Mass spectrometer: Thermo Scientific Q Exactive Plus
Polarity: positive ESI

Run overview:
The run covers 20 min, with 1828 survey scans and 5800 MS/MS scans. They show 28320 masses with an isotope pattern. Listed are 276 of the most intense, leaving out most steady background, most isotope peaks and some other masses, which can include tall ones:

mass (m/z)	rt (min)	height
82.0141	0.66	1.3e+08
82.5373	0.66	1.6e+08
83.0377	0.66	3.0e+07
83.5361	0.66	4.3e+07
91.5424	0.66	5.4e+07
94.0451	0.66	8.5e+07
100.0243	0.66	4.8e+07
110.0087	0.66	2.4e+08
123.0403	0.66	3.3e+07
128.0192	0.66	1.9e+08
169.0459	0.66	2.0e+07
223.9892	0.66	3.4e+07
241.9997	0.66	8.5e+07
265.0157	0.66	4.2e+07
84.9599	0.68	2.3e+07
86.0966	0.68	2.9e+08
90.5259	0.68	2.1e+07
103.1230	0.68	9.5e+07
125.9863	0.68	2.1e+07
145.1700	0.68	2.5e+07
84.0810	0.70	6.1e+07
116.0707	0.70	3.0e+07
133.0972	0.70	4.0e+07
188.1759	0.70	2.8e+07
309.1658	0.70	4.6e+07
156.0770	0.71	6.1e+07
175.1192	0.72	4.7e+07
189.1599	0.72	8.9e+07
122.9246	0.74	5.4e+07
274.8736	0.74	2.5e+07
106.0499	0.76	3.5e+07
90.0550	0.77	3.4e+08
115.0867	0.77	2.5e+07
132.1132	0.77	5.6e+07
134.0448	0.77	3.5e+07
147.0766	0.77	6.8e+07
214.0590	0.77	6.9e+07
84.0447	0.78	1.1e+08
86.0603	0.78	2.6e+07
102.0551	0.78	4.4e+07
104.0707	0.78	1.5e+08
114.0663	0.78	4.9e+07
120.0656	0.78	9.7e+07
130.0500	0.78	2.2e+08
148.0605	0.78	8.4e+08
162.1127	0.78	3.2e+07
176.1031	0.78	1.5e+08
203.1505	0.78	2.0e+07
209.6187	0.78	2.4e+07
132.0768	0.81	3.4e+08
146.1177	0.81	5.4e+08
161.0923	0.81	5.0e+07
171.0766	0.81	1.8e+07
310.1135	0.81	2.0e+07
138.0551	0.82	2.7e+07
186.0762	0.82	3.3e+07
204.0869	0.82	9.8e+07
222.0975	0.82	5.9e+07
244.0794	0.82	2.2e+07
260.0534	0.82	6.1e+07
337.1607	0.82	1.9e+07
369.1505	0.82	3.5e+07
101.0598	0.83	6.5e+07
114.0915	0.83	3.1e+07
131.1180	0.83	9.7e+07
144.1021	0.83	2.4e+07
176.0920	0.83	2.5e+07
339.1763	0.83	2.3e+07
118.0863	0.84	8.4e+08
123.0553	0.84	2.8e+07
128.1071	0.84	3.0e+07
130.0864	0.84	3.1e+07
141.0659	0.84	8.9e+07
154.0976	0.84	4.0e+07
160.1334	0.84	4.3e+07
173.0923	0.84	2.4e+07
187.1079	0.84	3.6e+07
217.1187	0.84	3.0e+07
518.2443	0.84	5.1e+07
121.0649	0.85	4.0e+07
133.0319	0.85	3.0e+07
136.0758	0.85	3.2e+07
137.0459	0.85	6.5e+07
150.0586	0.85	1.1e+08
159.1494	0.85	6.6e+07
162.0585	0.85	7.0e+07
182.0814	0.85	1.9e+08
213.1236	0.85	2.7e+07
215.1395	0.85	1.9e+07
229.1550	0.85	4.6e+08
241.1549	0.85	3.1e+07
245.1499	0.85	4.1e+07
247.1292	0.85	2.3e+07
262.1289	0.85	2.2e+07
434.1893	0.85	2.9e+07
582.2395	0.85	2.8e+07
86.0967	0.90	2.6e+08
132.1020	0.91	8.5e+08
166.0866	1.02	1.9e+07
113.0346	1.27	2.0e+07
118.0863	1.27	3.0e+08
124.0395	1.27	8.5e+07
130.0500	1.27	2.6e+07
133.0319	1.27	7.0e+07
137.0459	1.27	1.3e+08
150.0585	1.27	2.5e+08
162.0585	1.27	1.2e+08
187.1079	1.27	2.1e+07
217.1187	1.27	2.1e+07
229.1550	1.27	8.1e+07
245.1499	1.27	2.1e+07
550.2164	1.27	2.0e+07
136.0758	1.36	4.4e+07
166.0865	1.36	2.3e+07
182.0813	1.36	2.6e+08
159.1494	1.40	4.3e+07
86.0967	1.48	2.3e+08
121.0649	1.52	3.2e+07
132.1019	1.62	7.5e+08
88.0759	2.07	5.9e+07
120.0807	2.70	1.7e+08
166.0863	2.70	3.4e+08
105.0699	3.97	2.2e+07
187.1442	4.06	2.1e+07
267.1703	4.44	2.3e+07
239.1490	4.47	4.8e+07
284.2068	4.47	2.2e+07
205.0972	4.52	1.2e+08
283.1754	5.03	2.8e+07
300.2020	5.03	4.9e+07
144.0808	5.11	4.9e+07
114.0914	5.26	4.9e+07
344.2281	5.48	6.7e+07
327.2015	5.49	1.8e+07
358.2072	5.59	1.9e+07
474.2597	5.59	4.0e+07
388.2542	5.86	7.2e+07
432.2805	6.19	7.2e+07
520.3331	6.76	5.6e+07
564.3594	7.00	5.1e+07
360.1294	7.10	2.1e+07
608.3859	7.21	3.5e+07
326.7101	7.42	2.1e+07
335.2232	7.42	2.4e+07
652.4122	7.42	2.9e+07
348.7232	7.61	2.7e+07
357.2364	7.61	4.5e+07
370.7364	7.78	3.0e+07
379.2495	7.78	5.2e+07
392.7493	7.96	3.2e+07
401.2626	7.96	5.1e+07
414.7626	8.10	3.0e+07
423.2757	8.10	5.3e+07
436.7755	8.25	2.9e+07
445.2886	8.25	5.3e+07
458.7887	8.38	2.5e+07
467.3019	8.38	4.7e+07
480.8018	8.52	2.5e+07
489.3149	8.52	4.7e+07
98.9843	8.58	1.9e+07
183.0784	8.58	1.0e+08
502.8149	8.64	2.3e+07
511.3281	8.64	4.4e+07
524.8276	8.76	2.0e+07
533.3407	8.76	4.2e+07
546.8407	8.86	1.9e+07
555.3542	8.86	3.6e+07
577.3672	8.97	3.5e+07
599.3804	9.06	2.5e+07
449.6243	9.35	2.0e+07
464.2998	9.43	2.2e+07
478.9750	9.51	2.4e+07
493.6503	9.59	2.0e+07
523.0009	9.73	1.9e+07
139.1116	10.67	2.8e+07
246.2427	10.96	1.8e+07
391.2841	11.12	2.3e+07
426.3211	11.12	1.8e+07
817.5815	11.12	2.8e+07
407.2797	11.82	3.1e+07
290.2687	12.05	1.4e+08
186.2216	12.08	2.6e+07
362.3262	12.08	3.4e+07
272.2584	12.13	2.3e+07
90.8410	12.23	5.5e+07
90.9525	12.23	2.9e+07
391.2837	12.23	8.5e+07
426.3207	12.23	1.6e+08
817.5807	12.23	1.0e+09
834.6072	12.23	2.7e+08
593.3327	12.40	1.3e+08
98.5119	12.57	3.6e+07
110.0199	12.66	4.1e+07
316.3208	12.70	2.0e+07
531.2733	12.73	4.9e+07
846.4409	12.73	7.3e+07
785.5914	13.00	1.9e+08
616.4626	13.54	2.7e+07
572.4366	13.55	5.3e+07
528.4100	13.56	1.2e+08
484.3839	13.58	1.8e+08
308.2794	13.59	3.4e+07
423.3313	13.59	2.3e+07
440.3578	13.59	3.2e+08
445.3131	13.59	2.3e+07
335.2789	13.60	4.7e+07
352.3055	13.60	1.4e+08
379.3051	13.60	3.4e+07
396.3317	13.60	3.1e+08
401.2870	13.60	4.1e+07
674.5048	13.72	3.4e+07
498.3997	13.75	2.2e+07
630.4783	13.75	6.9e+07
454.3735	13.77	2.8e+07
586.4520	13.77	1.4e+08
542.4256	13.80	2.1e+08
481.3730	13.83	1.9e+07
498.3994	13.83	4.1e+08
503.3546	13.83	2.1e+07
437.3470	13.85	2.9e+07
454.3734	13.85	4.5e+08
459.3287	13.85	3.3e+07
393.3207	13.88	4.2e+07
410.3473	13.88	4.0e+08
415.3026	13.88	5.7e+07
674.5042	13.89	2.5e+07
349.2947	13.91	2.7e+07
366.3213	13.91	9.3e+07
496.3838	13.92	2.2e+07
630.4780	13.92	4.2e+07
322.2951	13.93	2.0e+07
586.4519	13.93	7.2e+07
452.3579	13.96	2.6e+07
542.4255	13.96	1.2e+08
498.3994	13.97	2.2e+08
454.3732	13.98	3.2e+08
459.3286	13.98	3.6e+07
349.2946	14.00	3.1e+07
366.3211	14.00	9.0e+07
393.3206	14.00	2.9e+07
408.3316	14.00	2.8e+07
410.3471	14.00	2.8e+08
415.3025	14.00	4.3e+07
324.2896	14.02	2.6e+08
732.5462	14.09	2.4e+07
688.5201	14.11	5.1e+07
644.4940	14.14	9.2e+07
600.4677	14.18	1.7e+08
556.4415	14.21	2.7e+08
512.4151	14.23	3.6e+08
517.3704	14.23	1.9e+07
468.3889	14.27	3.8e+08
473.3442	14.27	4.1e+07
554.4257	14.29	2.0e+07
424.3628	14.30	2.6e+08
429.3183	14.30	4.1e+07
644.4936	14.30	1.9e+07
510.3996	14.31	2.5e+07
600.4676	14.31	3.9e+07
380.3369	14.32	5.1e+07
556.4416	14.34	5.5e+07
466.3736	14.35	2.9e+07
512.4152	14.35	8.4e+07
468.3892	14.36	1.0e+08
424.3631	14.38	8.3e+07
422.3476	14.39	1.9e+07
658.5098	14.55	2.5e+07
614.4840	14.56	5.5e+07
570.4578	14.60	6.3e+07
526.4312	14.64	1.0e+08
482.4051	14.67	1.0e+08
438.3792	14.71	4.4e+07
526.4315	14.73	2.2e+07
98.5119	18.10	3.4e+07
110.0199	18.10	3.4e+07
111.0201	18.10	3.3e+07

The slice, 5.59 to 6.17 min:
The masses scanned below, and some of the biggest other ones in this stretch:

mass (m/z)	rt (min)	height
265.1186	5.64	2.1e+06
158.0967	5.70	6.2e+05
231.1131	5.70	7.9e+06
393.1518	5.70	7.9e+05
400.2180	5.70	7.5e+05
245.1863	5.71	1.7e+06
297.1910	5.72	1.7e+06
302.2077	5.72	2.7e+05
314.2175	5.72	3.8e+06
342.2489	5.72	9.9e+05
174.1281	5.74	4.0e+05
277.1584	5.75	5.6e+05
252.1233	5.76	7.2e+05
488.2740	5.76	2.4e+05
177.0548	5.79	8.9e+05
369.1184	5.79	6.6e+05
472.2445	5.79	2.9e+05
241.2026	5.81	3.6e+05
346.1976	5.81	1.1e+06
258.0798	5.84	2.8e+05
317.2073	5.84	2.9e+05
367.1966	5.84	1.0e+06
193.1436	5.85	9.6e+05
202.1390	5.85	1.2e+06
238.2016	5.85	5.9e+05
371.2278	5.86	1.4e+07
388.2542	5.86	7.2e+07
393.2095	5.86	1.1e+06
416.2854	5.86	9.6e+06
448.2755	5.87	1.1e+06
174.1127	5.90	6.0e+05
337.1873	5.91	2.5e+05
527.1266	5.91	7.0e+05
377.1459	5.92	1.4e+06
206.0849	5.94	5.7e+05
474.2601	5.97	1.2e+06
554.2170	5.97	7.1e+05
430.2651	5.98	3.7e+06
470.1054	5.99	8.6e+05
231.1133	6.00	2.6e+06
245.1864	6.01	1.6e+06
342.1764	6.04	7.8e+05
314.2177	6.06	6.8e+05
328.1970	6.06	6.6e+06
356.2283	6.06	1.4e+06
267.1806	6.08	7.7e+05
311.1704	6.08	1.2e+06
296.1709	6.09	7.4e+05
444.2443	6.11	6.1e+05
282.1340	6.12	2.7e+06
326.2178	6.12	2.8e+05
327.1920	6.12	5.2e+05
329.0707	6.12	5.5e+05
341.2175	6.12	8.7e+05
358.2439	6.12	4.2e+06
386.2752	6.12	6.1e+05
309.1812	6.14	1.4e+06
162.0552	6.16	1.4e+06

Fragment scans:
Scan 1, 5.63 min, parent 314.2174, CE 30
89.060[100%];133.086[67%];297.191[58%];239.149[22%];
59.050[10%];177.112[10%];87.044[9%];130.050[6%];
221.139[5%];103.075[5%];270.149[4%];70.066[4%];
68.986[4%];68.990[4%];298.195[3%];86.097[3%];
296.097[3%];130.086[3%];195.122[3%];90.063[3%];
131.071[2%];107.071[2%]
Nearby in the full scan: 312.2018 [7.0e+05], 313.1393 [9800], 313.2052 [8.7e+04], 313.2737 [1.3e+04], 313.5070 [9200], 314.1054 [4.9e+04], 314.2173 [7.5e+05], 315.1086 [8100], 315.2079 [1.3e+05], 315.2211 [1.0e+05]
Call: C13H32NO7+; most likely C13H28O7 as [M+NH4]+. No structure assigned. (p = 0.98). Likely class: Organooxygen compounds.
Peak assignments:
- 59.050: C3H7O+
- 87.044: C4H7O2+
- 89.060: C4H9O2+
- 103.075: C5H11O2+
- 221.139: C10H21O5+
- 239.149: C10H23O6+ loss of C3H9NO
- 297.191: C13H29O7+ loss of NH3

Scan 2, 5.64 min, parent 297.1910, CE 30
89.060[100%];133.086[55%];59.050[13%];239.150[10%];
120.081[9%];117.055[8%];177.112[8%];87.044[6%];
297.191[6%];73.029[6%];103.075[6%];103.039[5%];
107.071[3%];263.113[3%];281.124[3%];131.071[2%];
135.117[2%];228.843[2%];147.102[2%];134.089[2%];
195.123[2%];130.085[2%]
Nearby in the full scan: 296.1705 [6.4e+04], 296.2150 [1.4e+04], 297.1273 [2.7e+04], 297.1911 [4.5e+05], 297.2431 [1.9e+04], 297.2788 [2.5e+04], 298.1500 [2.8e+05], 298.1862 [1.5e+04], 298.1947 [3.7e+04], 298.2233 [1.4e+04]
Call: Comes out with scan 1, and the two masses fit one molecule, C13H28O7, as [M+NH4]+ there and [M+H]+ here. The ion is then C13H29O7+.
Peak assignments:
- 59.050: C3H7O+
- 73.029: C3H5O2+
- 87.044: C4H7O2+
- 89.060: C4H9O2+
- 103.039: C4H7O3+
- 103.075: C5H11O2+
- 117.055: C5H9O3+
- 177.112: C8H17O4+
- 239.150: C10H23O6+ loss of C3H6O
- 297.191: C13H29O7+ (precursor)

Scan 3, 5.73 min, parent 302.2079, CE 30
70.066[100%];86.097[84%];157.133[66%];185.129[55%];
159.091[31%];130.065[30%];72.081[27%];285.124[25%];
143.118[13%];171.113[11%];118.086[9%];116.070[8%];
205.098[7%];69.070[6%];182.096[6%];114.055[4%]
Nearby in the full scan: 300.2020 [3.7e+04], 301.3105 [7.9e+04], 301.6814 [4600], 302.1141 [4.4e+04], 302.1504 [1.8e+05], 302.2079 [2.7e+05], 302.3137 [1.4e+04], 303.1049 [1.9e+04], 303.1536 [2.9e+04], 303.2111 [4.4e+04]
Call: C14H28N3O4+; most likely C14H27N3O4 as [M+H]+. No structure assigned. (p = 0.95).
Peak assignments:
- 69.070: C5H9+
- 70.066: C4H8N+
- 72.081: C4H10N+
- 86.097: C5H12N+
- 114.055: C5H8NO2+
- 116.070: C5H10NO2+
- 118.086: C5H12NO2+
- 130.065: C9H8N+
- 143.118: C7H15N2O+
- 157.133: C8H17N2O+
- 159.091: C10H11N2+
- 171.113: C8H15N2O2+
- 185.129: C9H17N2O2+

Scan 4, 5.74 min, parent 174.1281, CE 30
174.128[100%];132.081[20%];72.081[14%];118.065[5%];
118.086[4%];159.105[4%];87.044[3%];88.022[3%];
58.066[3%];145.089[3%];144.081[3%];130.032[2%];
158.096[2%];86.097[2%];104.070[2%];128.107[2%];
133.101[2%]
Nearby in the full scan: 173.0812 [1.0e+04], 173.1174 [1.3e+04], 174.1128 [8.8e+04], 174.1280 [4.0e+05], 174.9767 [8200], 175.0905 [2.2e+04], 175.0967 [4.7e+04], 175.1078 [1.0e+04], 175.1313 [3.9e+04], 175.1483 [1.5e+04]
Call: C12H16N+; most likely C12H15N as [M+H]+. No structure assigned. (p = 0.77).
Possible structures for C12H15N [M+H]+ (probability):
- 2,2,4-Trimethyl-1,2-dihydroquinoline, CC1=CC(C)(C)Nc2ccccc21, p=30%
- not listed, p=70%
Peak assignments:
- 58.066: C3H8N+
- 72.081: C4H10N+
- 86.097: C5H12N+ loss of C7H4
- 118.065: C8H8N+ loss of C4H8
- 132.081: C9H10N+ loss of C3H6
- 144.081: C10H10N+ loss of C2H6
- 145.089: C10H11N+•
- 158.096: C11H12N+ loss of CH4
- 159.105: C11H13N+•
- 174.128: C12H16N+ (precursor)

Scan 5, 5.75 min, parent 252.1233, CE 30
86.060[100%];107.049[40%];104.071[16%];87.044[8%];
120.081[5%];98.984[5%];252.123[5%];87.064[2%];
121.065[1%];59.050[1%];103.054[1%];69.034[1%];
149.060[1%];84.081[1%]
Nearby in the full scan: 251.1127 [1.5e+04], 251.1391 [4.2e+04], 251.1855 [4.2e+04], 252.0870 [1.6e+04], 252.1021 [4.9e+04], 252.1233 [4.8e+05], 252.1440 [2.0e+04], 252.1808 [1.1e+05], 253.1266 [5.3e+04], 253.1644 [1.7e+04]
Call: C13H18NO4+; most likely C13H17NO4 as [M+H]+. No structure assigned. (p = 0.98). Likely class: Carboxylic acids and derivatives.
Possible structures for C13H17NO4 [M+H]+ (probability):
- O=C(O)CCCNC(=O)CCc1ccc(O)cc1 (in silico), p=21%
- not listed, p=79%
Peak assignments:
- 86.060: C4H8NO+
- 87.044: C4H7O2+
- 104.071: C4H10NO2+
- 107.049: C7H7O+
- 120.081: C8H10N+
- 252.123: C13H18NO4+ (precursor)

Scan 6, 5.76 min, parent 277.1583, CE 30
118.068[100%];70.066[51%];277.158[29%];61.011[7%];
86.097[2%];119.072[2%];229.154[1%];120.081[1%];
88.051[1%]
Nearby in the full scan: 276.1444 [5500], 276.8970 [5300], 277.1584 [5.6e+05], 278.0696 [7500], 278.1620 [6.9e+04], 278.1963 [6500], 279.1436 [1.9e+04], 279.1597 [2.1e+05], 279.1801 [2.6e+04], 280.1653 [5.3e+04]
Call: Level 3: related to the [M+H]+ ion of Met-Leu, CSCCC(N)C(=O)NC(CC(C)C)C(=O)O, with +CH2 (+14.0157 Da). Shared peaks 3, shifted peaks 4. Formula C12H24N2O3S, [M+H]+. Reads as one more CH2 (methylated form or homolog).
Peak assignments:
- 61.011: C2H5S+
- 70.066: C4H8N+
- 86.097: C5H12N+
- 118.068: C5H12NS+
- 120.081: C8H10N+
- 229.154: C11H21N2O3+ loss of CH4S
- 277.158: C12H25N2O3S+ (precursor)

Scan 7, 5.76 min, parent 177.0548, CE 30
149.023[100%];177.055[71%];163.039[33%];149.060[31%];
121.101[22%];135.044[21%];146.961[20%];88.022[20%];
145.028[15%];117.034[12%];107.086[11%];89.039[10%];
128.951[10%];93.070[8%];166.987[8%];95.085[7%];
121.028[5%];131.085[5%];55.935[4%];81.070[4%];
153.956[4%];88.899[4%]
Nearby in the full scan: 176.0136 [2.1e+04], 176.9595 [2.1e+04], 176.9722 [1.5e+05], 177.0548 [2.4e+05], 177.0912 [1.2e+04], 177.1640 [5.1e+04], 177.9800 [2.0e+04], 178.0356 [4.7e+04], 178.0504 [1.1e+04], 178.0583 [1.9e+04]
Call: Tentatively IsoFerulic acid, COc1ccc(C=CC(=O)O)cc1O or a related isomer (C10H10O4, [M+H-H2O]+). (p = 0.59) The spectrum may be mixed.
Possible structures for C10H10O4 [M+H-H2O]+ (probability):
- IsoFerulic acid, COc1ccc(C=CC(=O)O)cc1O, p=24%
- Methyl caffeate, COC(=O)C=Cc1ccc(O)c(O)c1, p=13%
- not listed, p=63%
Peak assignments:
- 89.039: C7H5+ loss of C3H4O3
- 93.070: C7H9+ loss of C3O3
- 117.034: C8H5O+ loss of C2H4O2
- 121.028: C7H5O2+ loss of C3H4O
- 135.044: C8H7O2+ loss of C2H2O
- 145.028: C9H5O2+ loss of CH4O
- 149.023: C8H5O3+ loss of C2H4
- 149.060: C9H9O2+ loss of CO
- 163.039: C9H7O3+ loss of CH2
- 177.055: C10H9O3+ (precursor)

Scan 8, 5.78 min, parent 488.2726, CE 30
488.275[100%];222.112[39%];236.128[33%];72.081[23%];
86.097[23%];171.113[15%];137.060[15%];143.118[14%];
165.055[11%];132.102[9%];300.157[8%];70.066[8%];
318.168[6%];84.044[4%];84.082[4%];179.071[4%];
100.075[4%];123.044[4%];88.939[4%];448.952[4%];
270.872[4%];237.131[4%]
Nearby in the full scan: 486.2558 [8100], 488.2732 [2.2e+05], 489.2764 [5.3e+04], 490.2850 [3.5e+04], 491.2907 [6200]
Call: Ion formula probably C26H38N3O6+. (p = 0.70).
Peak assignments:
- 70.066: C4H8N+
- 72.081: C4H10N+
- 84.044: C4H6NO+
- 84.082: C5H10N+
- 86.097: C5H12N+
- 100.075: C5H10NO+
- 123.044: C7H7O2+
- 132.102: C6H14NO2+
- 137.060: C8H9O2+
- 143.118: C7H15N2O+
- 165.055: C9H9O3+
- 171.113: C8H15N2O2+
- 179.071: C10H11O3+
- 222.112: C12H16NO3+
- 236.128: C13H18NO3+
- 318.168: C13H24N3O6+
- 488.275: C26H38N3O6+ (precursor)

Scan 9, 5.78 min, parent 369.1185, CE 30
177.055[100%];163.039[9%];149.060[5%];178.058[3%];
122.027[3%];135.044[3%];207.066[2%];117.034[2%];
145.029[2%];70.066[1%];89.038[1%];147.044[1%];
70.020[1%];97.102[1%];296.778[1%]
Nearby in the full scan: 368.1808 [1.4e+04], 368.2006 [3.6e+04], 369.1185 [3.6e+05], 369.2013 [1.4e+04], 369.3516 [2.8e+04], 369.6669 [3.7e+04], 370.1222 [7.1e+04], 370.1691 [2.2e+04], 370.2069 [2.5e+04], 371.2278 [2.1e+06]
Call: Level 2: Methyl chlorogenate | C17H20O9 | [M+H]+ | COC(=O)C1(O)CC(O)C(O)C(OC(=O)C=Cc2ccc(O)c(O)c2)C1 Alternative with the same formula: 1,3,5-trihydroxy-4-[(E)-3-(3-hydroxy-4-methoxyphenyl)prop-2-enoyl]oxycyclohexane-1-carboxylic acid (COc1ccc(C=CC(=O)OC2C(O)CC(O)(C(=O)O)CC2O)cc1O). Class: Organic oxygen compounds / Organooxygen compounds.
Peak assignments:
- 117.034: C8H5O+
- 135.044: C8H7O2+
- 145.029: C9H5O2+
- 149.060: C9H9O2+
- 163.039: C9H7O3+
- 177.055: C10H9O3+
- 207.066: C11H11O4+

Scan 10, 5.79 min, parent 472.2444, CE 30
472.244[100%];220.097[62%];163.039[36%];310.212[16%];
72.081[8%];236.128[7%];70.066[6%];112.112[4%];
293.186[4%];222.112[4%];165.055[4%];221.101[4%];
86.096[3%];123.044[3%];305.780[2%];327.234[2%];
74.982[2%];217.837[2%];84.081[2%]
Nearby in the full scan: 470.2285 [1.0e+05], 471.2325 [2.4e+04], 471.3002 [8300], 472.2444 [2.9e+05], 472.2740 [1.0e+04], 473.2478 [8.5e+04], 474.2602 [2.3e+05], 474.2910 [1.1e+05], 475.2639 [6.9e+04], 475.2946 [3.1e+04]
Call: [M+H]+ of C25H33N3O6; best candidate, uncertain: O=C(C=Cc1ccc(O)c(O)c1)NCCCNCCCCNC(=O)CCc1ccc(O)c(O)c1. (p = 0.62). Likely class: Phenols.
Possible structures for C25H33N3O6 [M+H]+ (probability):
- O=C(C=Cc1ccc(O)c(O)c1)NCCCNCCCCNC(=O)CCc1ccc(O)c(O)c1, p=62%
- not listed, p=38%
Peak assignments:
- 70.066: C4H8N+
- 72.081: C4H10N+
- 86.096: C5H12N+
- 112.112: C7H14N+
- 123.044: C7H7O2+
- 163.039: C9H7O3+
- 165.055: C9H9O3+
- 220.097: C12H14NO3+
- 222.112: C12H16NO3+
- 236.128: C13H18NO3+
- 293.186: C16H25N2O3+
- 310.212: C16H28N3O3+
- 472.244: C25H34N3O6+ (precursor)

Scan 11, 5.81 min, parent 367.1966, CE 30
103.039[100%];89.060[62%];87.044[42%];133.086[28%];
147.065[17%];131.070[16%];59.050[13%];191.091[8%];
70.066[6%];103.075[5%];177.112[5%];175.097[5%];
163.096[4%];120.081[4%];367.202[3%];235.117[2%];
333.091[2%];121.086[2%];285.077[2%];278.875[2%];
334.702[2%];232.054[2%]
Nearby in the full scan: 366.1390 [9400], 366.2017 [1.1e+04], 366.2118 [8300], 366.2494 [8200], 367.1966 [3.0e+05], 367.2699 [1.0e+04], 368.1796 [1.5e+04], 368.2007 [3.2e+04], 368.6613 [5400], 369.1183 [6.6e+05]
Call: C16H31O9+; most likely C16H30O9 as [M+H]+. No structure assigned. (p = 0.93).
Possible structures for C16H30O9 [M+H]+ (probability):
- O=C1COCCOCCOCCOCCOCCOCCOCCO1 (in silico), p=17%
- not listed, p=83%
Peak assignments:
- 59.050: C3H7O+
- 87.044: C4H7O2+
- 89.060: C4H9O2+
- 103.039: C4H7O3+
- 103.075: C5H11O2+
- 131.070: C6H11O3+
- 147.065: C6H11O4+
- 175.097: C8H15O4+
- 177.112: C8H17O4+
- 191.091: C8H15O5+

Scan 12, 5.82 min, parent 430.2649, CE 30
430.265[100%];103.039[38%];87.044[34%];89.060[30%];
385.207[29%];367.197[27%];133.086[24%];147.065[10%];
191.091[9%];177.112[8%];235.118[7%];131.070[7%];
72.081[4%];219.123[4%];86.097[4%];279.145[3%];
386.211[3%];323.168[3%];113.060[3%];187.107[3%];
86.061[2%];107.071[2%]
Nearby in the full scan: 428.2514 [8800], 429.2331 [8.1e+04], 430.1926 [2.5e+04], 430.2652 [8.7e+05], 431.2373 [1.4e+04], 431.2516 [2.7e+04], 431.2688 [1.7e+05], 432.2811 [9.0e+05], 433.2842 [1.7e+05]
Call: C18H40NO10+; most likely C18H36O10 as [M+NH4]+. No structure assigned. (p = 0.92).
Possible structures for C18H36O10 [M+NH4]+ (probability):
- CCOC(=O)COCCOCCOCCOCCOCCOCCOCCO, p=35%
- COC(=O)CCOCCOCCOCCOCCOCCOCCOCCO, p=13%
- not listed, p=52%
Peak assignments:
- 87.044: C4H7O2+
- 89.060: C4H9O2+
- 103.039: C4H7O3+
- 107.071: C4H11O3+
- 113.060: C6H9O2+
- 131.070: C6H11O3+
- 147.065: C6H11O4+
- 177.112: C8H17O4+
- 191.091: C8H15O5+
- 219.123: C10H19O5+
- 235.118: C10H19O6+
- 367.197: C16H31O9+
- 385.207: C16H33O10+ loss of C2H7N
- 430.265: C18H40NO10+ (precursor)

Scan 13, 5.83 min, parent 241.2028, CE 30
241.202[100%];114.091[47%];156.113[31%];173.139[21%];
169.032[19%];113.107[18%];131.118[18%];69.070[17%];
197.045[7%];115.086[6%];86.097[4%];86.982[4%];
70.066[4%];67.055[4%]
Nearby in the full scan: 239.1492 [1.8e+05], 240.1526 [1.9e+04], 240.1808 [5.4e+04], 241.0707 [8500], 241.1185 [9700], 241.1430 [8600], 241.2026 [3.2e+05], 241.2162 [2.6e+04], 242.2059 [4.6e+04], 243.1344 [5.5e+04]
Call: C12H25N4O+; most likely C12H24N4O as [M+H]+. No structure assigned. (p = 0.96). Likely class: Carboxylic acids and derivatives.
Possible structures for C12H24N4O [M+H]+ (probability):
- CC(=O)NCCCCNC(N)=NCC=C(C)C, p=29%
- CC(=O)NCCCCN(CC=C(C)C)C(=N)N, p=24%
- not listed, p=47%
Peak assignments:
- 67.055: C5H7+
- 69.070: C5H9+
- 70.066: C4H8N+
- 86.097: C5H12N+
- 113.107: C6H13N2+
- 114.091: C6H12NO+
- 115.086: C5H11N2O+
- 131.118: C6H15N2O+
- 156.113: C7H14N3O+ loss of C5H11N
- 173.139: C7H17N4O+ loss of C5H8
- 241.202: C12H25N4O+ (precursor)

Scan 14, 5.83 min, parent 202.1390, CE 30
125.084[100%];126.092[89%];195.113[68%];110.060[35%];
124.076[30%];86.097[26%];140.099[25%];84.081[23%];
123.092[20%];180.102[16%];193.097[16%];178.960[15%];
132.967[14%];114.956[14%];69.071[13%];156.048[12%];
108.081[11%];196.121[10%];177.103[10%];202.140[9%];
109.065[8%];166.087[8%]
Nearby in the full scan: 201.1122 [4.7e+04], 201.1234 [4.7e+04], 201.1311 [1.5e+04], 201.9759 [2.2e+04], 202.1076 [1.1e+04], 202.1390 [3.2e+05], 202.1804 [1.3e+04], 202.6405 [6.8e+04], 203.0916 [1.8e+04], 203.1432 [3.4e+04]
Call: Small ions: 86.097 C5H12N+, 84.081 C5H10N+, 69.071 C5H9+.

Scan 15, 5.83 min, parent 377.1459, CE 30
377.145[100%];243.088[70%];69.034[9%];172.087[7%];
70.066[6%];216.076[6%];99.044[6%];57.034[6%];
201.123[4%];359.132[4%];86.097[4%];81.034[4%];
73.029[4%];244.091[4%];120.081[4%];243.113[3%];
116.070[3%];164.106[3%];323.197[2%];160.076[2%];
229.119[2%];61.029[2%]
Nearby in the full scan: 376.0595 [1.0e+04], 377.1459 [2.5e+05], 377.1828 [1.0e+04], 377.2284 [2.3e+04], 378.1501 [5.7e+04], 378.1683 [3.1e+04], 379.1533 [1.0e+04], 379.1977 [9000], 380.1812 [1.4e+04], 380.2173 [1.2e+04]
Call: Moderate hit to Riboflavin, Cc1cc2nc3c(O)nc(=O)nc-3n(CC(O)C(O)C(O)CO)c2cc1C; C17H20N4O6 as [M+H]+. The formula is firmer than the structure. Compound class: Pteridines and derivatives.
Peak assignments:
- 57.034: C3H5O+
- 61.029: C2H5O2+
- 69.034: C4H5O+
- 73.029: C3H5O2+
- 81.034: C5H5O+
- 99.044: C5H7O2+
- 172.087: C10H10N3+
- 216.076: C11H10N3O2+
- 243.088: C12H11N4O2+
- 377.145: C17H21N4O6+ (precursor)

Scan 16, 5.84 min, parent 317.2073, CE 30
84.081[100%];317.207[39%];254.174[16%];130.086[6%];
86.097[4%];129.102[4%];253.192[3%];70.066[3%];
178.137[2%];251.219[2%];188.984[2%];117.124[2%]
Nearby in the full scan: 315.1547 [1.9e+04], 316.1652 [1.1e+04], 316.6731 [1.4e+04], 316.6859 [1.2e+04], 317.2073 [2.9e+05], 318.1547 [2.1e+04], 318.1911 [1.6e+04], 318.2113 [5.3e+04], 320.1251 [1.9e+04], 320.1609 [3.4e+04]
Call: C15H29N2O5+; most likely C15H28N2O5 as [M+H]+. No structure assigned. (p = 0.99). Likely class: Carboxylic acids and derivatives.
Possible structures for C15H28N2O5 [M+H]+ (probability):
- 9-[[(5S)-5-amino-5-carboxypentyl]amino]-9-oxononanoic acid, NC(CCCCNC(=O)CCCCCCCC(=O)O)C(=O)O, p=34%
- 9-[[(1S)-5-amino-1-carboxypentyl]amino]-9-oxononanoic acid, NCCCCC(NC(=O)CCCCCCCC(=O)O)C(=O)O (in silico), p=13%
- not listed, p=53%
Peak assignments:
- 84.081: C5H10N+
- 86.097: C5H12N+
- 130.086: C6H12NO2+
- 254.174: C14H24NO3+ loss of CH5NO2
- 317.207: C15H29N2O5+ (precursor)

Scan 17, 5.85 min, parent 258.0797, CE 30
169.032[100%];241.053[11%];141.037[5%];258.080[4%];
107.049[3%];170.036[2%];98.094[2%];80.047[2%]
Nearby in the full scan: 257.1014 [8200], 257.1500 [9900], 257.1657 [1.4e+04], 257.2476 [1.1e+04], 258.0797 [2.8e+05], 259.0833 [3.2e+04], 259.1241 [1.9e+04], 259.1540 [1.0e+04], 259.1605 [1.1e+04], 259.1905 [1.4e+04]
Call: Composition C11H16NO4S+; not identified further. (p = 0.97).
Peak assignments:
- 141.037: C7H9OS+
- 169.032: C8H9O2S+ loss of C3H7NO2
- 241.053: C11H13O4S+ loss of NH3
- 258.080: C11H16NO4S+ (precursor)

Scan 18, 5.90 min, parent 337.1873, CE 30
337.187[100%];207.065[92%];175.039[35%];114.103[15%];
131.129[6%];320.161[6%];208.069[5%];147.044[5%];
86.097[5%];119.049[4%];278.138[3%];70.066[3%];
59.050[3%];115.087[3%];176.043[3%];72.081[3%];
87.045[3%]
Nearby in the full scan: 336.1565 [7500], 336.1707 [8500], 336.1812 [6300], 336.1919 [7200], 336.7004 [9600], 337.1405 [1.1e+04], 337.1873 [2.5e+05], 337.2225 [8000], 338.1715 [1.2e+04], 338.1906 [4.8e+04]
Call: [M+H]+ of C16H24N4O4; best candidate, uncertain: Sinapoylagmatine, COc1cc(C=CC(=O)NCCCCN=C(N)N)cc(OC)c1O. (p = 0.65). Likely class: Cinnamic acids and derivatives.
Possible structures for C16H24N4O4 [M+H]+ (probability):
- Sinapoylagmatine, COc1cc(C=CC(=O)NCCCCN=C(N)N)cc(OC)c1O, p=65%
- not listed, p=35%
Peak assignments:
- 86.097: C5H12N+
- 114.103: C5H12N3+
- 119.049: C8H7O+
- 131.129: C5H15N4+
- 147.044: C9H7O2+
- 175.039: C10H7O3+
- 207.065: C11H11O4+
- 320.161: C16H22N3O4+ loss of NH3
- 337.187: C16H25N4O4+ (precursor)

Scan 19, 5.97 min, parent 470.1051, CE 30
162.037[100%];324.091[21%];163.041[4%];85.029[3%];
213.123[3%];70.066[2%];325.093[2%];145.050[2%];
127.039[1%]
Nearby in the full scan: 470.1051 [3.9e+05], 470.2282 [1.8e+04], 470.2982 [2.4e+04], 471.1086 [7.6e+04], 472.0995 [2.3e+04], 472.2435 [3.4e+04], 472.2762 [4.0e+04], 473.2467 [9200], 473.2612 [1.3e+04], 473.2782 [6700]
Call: Candidate ion formulas, none certain: C19H24N3O7S2+ 0.42.

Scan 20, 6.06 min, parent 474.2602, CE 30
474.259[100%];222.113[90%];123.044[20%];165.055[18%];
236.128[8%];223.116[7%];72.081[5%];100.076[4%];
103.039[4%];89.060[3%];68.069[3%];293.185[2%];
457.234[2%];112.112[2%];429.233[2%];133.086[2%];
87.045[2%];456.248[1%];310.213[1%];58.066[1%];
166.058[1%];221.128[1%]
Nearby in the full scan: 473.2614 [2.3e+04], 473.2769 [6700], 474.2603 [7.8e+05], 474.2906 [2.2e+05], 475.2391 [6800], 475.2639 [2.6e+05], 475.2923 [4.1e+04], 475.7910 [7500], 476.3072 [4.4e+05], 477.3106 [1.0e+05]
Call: [M+H]+ of C25H35N3O6, probably Di-dihydrocaffeoyl spermidine, O=C(CCc1ccc(O)c(O)c1)NCCCCNCCCNC(=O)CCc1ccc(O)c(O)c1. (p = 0.81). Likely class: Phenols.
Possible structures for C25H35N3O6 [M+H]+ (probability):
- Di-dihydrocaffeoyl spermidine, O=C(CCc1ccc(O)c(O)c1)NCCCCNCCCNC(=O)CCc1ccc(O)c(O)c1, p=81%
- NCCCCN(CCCNC(=O)CCc1ccc(O)c(O)c1)C(=O)CCc1ccc(O)c(O)c1, p=6%
- NCCCNCCCCN(C(=O)CCc1ccc(O)c(O)c1)C(=O)CCc1ccc(O)c(O)c1, p=3%
- NCCCN(CCCCNC(=O)CCc1ccc(O)c(O)c1)C(=O)CCc1ccc(O)c(O)c1, p=3%
- not listed, p=7%
Peak assignments:
- 72.081: C4H10N+
- 100.076: C5H10NO+
- 103.039: C4H7O3+
- 123.044: C7H7O2+ (piece *Cc1ccc(O)c(O)c1)
- 165.055: C9H9O3+ (piece *C(=O)CCc1ccc(O)c(O)c1)
- 222.113: C12H16NO3+ (piece *CCCNC(=O)CCc1ccc(O)c(O)c1)
- 236.128: C13H18NO3+ (piece *CCCCNC(=O)CCc1ccc(O)c(O)c1)
- 474.259: C25H36N3O6+ (precursor)

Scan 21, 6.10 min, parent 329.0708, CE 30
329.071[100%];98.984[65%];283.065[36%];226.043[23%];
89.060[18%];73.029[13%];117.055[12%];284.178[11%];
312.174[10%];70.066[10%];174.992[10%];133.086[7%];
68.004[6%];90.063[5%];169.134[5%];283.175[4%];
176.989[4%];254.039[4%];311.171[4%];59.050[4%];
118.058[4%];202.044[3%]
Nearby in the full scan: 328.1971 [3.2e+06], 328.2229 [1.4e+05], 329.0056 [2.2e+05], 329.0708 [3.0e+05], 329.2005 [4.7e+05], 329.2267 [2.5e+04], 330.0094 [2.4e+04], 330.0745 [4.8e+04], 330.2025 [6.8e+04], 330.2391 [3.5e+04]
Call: Candidate ion formulas, none certain: C9H14N4NaO8+ 0.26. Losses from the precursor: CH2O2 to 283.065. Small ions: 117.055 C5H9O3+, 89.060 C4H9O2+, 73.029 C3H5O2+, 70.066 C4H8N+, 59.050 C3H7O+. The spectrum may be mixed.

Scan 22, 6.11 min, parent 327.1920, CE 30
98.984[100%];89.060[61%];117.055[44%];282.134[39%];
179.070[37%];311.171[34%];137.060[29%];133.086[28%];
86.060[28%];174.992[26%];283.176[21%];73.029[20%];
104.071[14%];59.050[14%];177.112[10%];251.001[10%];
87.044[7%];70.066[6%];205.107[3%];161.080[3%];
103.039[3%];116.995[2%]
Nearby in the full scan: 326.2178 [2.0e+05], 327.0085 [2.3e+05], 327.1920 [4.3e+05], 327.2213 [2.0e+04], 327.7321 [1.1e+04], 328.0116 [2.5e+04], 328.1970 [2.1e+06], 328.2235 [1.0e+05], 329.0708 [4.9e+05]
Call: Losses from the precursor: C2H7N to 282.134. Small ions: 117.055 C5H9O3+, 104.071 C4H10NO2+, 89.060 C4H9O2+, 87.044 C4H7O2+, 86.060 C4H8NO+, 73.029 C3H5O2+, 70.066 C4H8N+, 59.050 C3H7O+.

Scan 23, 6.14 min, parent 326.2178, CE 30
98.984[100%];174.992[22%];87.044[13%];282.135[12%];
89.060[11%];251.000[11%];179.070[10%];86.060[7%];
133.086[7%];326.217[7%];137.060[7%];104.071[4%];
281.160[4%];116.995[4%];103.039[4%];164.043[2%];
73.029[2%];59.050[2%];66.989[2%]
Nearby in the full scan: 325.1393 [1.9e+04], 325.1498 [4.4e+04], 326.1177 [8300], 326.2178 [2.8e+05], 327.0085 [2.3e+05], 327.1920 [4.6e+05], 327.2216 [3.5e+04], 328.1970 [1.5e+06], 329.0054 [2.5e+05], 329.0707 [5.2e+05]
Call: Small ions: 89.060 C4H9O2+, 87.044 C4H7O2+, 86.060 C4H8NO+.

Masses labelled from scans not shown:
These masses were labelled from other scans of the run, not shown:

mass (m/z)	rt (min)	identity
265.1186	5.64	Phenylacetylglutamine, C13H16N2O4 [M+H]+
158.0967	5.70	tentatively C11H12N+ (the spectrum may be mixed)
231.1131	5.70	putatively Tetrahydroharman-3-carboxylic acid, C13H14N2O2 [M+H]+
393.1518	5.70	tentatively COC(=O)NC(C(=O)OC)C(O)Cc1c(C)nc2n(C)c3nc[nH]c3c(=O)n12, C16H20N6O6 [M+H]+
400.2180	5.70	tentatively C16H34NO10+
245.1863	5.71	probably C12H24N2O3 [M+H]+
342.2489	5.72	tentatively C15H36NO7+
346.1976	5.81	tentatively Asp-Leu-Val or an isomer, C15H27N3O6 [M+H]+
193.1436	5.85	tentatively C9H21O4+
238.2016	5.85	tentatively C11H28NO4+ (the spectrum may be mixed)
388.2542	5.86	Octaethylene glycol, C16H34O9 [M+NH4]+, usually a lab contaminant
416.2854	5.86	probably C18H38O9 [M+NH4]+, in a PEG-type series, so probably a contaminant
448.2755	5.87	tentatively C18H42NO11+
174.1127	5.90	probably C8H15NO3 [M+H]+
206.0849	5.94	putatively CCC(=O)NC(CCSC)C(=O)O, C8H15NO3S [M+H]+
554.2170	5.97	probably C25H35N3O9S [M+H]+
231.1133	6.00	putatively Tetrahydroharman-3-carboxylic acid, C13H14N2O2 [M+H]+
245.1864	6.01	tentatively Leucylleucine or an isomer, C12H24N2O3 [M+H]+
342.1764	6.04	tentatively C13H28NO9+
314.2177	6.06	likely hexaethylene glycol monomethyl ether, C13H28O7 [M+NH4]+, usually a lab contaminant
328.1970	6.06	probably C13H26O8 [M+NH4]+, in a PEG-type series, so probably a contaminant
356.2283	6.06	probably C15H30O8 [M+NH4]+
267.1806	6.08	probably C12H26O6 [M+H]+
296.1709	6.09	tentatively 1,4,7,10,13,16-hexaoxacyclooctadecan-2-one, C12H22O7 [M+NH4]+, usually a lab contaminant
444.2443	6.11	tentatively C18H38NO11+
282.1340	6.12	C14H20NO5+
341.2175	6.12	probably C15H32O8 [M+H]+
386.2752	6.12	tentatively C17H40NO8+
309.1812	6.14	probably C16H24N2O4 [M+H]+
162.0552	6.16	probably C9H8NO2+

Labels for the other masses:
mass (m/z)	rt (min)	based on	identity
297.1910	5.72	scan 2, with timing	probably [M+H]+ of the molecule that gives 314.2175 (C13H28O7)
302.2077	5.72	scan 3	probably C14H27N3O4 [M+H]+
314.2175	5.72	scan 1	probably C13H28O7 [M+NH4]+
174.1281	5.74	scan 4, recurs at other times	probably C12H15N [M+H]+ (perhaps background, or a peak's tail)
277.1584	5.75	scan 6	probably C12H24N2O3S [M+H]+
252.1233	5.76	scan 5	probably C13H17NO4 [M+H]+
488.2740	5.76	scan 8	tentatively C26H38N3O6+
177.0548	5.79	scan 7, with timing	tentatively IsoFerulic acid or an isomer, C10H10O4 [M+H-H2O]+ (the spectrum may be mixed), though it may just be an in-source fragment of the molecule that gives 369.1184 (putatively Methyl chlorogenate or an isomer)
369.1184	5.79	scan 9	putatively Methyl chlorogenate or an isomer, C17H20O9 [M+H]+
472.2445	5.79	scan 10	tentatively O=C(C=Cc1ccc(O)c(O)c1)NCCCNCCCCNC(=O)CCc1ccc(O)c(O)c1, C25H33N3O6 [M+H]+
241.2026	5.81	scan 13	probably C12H24N4O [M+H]+
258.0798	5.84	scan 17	C11H16NO4S+
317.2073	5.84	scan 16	probably C15H28N2O5 [M+H]+
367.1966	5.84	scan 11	probably C16H30O9 [M+H]+
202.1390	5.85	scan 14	no label
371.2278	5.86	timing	probably [M+H]+ of the molecule that gives 388.2542 (Octaethylene glycol), usually a lab contaminant
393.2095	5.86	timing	probably [M+Na]+ of the molecule that gives 388.2542 (Octaethylene glycol), usually a lab contaminant
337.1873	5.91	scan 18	tentatively Sinapoylagmatine, C16H24N4O4 [M+H]+
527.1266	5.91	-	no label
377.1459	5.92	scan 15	tentatively Riboflavin or an isomer, C17H20N4O6 [M+H]+
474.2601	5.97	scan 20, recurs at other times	likely Di-dihydrocaffeoyl spermidine, C25H35N3O6 [M+H]+ (perhaps background, or a peak's tail)
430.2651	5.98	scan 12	probably C18H36O10 [M+NH4]+, in a PEG-type series, so probably a contaminant
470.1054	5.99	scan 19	no label
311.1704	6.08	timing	probably [M+H]+ of the molecule that gives 328.1970 (C13H26O8), in a PEG-type series, so probably a contaminant
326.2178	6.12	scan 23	no label
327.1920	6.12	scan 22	no label
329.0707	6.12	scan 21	no label
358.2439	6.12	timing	probably [M+NH4]+ of the molecule that gives 341.2175 (C15H32O8)

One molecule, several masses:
- At 5.72 min, 2 masses probably come from one molecule, C13H28O7: 314.2175 [M+NH4]+ and 297.1910 [M+H]+.
- At 5.86 min, 3 masses probably come from one molecule, Octaethylene glycol (C16H34O9), usually a lab contaminant: 388.2542 [M+NH4]+, 371.2278 [M+H]+ and 393.2095 [M+Na]+.
- At 6.06 min, 2 masses probably come from one molecule, C13H26O8, in a PEG-type series, so probably a contaminant: 328.1970 [M+NH4]+ and 311.1704 [M+H]+.
- At 6.12 min, 2 masses probably come from one molecule, C15H32O8: 341.2175 [M+H]+ and 358.2439 [M+NH4]+.